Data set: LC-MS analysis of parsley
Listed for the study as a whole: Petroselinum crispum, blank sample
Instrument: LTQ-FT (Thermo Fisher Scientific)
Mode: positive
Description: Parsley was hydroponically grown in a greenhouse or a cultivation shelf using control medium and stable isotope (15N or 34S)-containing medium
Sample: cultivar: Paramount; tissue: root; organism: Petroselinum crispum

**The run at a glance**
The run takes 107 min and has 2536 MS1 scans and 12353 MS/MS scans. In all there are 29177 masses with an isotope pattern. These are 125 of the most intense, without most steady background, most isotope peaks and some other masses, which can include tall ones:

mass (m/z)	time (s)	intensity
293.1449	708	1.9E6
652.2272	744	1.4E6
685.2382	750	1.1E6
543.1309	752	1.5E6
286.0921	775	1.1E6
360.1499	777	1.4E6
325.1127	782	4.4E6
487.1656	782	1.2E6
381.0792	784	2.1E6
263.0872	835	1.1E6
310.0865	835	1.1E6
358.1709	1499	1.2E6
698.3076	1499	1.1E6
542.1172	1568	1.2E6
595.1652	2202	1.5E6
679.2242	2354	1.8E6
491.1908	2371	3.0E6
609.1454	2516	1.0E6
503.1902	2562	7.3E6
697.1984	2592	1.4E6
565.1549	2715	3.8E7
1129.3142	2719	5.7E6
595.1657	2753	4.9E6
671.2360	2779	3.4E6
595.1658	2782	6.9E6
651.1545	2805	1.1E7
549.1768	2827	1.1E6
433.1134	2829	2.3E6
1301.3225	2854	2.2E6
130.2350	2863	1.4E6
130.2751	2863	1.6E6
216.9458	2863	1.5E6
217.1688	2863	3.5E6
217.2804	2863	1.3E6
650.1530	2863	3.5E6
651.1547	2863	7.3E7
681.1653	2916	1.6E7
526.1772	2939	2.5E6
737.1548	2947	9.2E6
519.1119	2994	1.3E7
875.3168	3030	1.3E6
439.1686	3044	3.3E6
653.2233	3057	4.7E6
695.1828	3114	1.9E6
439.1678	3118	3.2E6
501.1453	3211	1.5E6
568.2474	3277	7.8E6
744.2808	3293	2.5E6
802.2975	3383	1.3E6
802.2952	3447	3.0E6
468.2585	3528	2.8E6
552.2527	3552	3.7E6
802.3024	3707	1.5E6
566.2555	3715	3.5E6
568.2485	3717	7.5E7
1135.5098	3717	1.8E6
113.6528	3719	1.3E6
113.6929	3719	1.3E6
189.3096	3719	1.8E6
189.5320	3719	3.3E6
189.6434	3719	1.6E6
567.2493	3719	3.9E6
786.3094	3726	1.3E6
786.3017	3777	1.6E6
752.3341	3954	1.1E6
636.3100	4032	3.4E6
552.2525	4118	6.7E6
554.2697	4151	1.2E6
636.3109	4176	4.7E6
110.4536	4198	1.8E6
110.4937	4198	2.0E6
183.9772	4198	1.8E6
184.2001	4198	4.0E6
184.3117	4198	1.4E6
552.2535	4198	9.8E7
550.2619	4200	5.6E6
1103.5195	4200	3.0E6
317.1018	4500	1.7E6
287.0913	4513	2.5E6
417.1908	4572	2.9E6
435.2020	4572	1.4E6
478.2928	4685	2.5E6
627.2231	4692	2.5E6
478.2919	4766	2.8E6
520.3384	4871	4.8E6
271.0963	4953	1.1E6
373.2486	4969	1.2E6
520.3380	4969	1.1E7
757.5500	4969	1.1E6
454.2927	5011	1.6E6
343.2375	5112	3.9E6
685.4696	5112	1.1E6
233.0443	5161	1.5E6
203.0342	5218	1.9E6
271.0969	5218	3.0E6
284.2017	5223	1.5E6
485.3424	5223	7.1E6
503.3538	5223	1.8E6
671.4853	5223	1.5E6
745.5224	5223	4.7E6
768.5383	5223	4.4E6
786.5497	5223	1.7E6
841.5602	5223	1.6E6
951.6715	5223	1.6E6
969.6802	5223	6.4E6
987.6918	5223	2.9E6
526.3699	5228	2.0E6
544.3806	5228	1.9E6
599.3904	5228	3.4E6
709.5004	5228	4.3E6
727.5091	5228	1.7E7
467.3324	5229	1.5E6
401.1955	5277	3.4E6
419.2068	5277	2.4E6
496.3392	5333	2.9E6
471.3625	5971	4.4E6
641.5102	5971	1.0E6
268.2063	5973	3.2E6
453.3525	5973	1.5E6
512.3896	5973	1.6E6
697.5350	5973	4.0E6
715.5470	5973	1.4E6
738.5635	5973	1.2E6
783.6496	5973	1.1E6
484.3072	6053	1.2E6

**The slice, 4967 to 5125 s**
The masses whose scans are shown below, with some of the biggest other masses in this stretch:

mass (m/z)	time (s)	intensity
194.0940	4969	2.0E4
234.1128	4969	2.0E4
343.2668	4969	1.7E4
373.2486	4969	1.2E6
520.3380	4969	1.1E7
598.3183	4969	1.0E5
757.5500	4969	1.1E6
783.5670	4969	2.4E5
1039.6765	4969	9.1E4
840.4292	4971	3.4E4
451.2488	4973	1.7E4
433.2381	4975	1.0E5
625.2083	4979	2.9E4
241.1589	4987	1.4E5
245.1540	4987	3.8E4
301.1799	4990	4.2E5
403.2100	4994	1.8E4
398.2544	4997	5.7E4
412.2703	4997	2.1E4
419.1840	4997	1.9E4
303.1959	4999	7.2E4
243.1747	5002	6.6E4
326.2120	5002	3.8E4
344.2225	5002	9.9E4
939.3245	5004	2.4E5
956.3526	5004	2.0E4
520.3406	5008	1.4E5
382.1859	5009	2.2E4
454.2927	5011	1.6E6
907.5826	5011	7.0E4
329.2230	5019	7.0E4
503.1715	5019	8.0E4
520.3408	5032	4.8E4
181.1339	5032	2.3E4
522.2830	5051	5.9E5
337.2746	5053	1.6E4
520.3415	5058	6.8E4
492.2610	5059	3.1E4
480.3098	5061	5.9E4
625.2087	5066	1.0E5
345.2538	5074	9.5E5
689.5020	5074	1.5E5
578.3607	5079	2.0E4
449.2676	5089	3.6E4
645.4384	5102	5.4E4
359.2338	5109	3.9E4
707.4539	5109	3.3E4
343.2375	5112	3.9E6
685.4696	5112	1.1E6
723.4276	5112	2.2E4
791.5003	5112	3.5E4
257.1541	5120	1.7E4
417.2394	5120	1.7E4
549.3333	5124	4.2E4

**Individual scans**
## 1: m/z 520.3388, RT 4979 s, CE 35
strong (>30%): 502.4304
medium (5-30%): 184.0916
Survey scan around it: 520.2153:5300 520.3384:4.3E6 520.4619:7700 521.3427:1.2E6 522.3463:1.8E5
Tentative composition C26H51NO7P+. A better scan would help confirm this. Much of the strong signal is not assigned to this ion.

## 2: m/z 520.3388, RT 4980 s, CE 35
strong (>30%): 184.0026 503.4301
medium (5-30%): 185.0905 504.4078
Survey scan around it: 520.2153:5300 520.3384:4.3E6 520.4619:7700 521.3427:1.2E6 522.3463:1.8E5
Tentative composition C26H51NO7P+. A better scan would help confirm this. Much of the strong signal is not assigned to this ion.

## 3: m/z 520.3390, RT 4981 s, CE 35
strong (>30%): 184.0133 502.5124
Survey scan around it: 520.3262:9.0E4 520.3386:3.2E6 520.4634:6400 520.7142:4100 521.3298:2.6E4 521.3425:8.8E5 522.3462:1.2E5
Tentative composition C26H51NO7P+. A better scan would help confirm this. Much of the strong signal is not assigned to this ion.

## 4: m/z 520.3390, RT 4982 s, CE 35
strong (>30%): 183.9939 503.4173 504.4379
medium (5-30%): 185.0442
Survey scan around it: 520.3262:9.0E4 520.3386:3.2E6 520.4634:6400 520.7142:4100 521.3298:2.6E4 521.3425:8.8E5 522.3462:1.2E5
Tentative composition C26H51NO7P+. Much of the strong signal is not assigned to this ion.

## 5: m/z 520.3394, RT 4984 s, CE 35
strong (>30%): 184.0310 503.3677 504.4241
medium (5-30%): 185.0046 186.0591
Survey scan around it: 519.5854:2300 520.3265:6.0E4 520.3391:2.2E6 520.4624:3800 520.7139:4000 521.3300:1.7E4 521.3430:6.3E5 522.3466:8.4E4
Tentative composition C26H51NO7P+. Much of the strong signal is not assigned to this ion.

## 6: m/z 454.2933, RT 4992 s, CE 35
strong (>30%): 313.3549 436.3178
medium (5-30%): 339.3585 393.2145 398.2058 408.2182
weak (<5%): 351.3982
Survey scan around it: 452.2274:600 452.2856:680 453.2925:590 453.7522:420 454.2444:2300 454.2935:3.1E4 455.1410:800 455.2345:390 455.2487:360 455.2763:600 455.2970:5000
Tentative composition C21H45NO7P+. A better scan would help confirm this. Much of the strong signal is not assigned to this ion.

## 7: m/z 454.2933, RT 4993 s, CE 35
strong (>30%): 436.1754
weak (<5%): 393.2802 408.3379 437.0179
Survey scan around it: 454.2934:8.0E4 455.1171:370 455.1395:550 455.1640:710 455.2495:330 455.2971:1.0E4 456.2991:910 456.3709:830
Tentative composition C21H45NO7P+. A better scan would help confirm this. Much of the strong signal is not assigned to this ion.

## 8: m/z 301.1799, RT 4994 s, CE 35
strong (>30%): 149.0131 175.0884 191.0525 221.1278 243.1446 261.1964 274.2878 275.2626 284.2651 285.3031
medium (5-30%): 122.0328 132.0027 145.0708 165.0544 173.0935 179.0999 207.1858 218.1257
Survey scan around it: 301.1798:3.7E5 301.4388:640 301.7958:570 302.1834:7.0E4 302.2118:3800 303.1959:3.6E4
No confident formula. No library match.

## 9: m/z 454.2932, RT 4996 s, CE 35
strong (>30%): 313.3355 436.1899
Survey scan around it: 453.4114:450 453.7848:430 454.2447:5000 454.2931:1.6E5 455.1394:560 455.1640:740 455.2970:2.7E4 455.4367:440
Tentative composition C21H45NO7P+. Much of the strong signal is not assigned to this ion.

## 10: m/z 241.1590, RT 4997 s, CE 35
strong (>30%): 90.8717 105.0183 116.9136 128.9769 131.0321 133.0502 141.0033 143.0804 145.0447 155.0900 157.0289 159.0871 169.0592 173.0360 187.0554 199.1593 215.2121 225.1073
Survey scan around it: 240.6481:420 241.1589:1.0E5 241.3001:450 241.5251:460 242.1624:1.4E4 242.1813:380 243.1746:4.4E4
No confident formula. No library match.

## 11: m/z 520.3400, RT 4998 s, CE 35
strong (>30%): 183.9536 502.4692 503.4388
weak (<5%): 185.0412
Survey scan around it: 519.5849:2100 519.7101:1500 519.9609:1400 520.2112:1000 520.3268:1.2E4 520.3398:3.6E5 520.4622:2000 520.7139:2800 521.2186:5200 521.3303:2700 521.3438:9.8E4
Tentative composition C26H51NO7P+. Much of the strong signal is not assigned to this ion.

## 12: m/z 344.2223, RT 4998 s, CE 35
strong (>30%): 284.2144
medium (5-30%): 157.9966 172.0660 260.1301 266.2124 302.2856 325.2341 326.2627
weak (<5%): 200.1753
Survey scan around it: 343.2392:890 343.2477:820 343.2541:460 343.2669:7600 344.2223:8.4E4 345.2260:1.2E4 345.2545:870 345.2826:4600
Tentative formulas, best first: C21H30NO3+, score 0.26. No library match.

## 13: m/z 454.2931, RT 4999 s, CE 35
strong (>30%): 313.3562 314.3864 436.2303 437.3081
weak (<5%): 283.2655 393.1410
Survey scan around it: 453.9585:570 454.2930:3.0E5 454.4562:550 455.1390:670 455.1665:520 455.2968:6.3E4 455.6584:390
Tentative composition C21H45NO7P+. A better scan would help confirm this. Much of the strong signal is not assigned to this ion.

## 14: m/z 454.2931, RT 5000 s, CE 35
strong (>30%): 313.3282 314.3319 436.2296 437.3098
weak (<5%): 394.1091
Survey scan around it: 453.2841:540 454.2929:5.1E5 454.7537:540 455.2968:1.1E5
Tentative composition C21H45NO7P+. Much of the strong signal is not assigned to this ion.

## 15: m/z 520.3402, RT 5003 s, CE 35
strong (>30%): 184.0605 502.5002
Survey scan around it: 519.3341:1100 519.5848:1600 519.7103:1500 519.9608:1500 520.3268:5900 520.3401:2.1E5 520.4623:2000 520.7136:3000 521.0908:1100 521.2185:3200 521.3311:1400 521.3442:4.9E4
Tentative composition C26H51NO7P+. A better scan would help confirm this. Much of the strong signal is not assigned to this ion.

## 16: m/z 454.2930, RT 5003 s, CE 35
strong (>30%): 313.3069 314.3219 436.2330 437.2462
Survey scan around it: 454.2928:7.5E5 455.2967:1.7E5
Tentative composition C21H45NO7P+. Much of the strong signal is not assigned to this ion.

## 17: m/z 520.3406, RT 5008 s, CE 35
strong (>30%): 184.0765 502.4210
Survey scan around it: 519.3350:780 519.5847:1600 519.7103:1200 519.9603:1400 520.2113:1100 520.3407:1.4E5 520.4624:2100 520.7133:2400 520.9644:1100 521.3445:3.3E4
Tentative composition C26H51NO7P+. A better scan would help confirm this. Much of the strong signal is not assigned to this ion.

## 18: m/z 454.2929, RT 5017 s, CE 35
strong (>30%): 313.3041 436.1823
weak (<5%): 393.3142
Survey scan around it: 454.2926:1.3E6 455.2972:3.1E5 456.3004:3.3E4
Tentative composition C21H45NO7P+. A better scan would help confirm this. Much of the strong signal is not assigned to this ion.

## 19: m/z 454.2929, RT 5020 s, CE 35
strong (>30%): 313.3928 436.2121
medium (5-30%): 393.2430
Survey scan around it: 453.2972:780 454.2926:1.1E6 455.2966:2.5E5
Tentative composition C21H45NO7P+. Much of the strong signal is not assigned to this ion.

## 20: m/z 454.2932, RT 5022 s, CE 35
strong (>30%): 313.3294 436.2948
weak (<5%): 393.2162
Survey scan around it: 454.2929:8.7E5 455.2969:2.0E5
Tentative composition C21H45NO7P+. Much of the strong signal is not assigned to this ion.

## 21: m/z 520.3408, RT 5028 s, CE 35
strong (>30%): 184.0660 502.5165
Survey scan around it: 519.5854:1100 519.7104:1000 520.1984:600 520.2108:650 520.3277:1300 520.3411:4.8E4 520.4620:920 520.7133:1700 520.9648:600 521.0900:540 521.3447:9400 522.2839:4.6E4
Tentative composition C26H51NO7P+. A better scan would help confirm this. Much of the strong signal is not assigned to this ion.

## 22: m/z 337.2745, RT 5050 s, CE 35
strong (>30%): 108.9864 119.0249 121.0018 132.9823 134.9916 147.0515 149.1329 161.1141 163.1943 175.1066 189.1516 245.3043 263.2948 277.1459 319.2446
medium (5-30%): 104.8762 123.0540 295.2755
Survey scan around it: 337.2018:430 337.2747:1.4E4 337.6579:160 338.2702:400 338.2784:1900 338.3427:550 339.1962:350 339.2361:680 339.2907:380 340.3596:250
Tentative composition C21H37O3+. A better scan would help confirm this. Much of the strong signal is not assigned to this ion.

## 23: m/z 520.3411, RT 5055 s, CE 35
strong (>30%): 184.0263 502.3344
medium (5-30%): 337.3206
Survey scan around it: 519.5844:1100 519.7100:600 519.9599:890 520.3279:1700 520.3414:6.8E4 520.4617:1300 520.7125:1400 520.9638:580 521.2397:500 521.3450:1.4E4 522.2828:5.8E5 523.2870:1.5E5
Tentative composition C26H51NO7P+. A better scan would help confirm this.

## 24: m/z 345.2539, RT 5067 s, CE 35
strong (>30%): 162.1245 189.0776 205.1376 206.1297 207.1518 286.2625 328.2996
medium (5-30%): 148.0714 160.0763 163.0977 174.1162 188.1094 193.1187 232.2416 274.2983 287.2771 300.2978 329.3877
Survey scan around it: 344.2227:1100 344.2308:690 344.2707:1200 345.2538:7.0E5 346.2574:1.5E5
No confident formula. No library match.

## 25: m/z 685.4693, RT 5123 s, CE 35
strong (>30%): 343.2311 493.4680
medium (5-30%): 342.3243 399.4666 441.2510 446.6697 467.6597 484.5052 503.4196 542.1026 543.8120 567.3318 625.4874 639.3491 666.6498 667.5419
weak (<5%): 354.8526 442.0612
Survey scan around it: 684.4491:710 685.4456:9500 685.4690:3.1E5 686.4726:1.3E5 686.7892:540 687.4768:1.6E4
Tentative composition C41H65O8+. A better scan would help confirm this. Much of the strong signal is not assigned to this ion.

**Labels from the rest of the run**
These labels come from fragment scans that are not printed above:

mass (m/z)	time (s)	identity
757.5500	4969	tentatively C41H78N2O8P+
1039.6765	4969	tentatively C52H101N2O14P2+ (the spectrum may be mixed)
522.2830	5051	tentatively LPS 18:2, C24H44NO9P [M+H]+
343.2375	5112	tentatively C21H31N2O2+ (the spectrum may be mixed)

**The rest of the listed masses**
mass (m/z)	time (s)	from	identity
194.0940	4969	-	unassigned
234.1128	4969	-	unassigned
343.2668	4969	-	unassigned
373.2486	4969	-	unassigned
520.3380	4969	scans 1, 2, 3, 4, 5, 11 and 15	tentatively C26H51NO7P+ (the spectrum may be mixed)
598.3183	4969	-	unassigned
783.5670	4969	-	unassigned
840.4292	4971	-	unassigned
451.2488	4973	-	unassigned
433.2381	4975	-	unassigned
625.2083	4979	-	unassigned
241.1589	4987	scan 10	unassigned
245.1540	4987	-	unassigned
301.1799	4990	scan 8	unassigned
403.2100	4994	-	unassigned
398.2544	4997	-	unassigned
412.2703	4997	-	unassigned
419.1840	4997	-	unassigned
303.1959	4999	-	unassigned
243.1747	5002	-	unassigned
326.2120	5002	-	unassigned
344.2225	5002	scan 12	unassigned
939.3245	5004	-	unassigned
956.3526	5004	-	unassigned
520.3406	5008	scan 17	tentatively C26H51NO7P+ (the spectrum may be mixed)
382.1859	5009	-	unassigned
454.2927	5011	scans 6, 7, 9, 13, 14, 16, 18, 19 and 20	tentatively C21H45NO7P+ (the spectrum may be mixed)
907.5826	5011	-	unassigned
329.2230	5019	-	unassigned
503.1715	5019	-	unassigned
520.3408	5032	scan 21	tentatively C26H51NO7P+ (the spectrum may be mixed)
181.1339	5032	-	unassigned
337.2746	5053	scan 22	tentatively C21H37O3+ (the spectrum may be mixed)
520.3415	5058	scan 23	tentatively C26H51NO7P+
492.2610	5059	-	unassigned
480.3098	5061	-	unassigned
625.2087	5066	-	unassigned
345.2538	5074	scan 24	unassigned
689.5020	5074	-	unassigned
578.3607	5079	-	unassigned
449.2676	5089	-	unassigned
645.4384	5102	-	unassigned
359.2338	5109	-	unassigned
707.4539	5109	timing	probably [M+Na]+ of the molecule that gives 685.4696 (tentatively C41H64O8)
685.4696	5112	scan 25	tentatively C41H65O8+ (the spectrum may be mixed), which with 707.4539 and 723.4276 fits [M+H]+ of C41H64O8
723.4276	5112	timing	probably [M+K]+ of the molecule that gives 685.4696 (tentatively C41H64O8)
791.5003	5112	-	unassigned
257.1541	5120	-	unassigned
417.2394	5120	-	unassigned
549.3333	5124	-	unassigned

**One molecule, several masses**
- At 5112 s, 3 masses probably come from one molecule, C41H64O8: 685.4696 [M+H]+, 707.4539 [M+Na]+ and 723.4276 [M+K]+.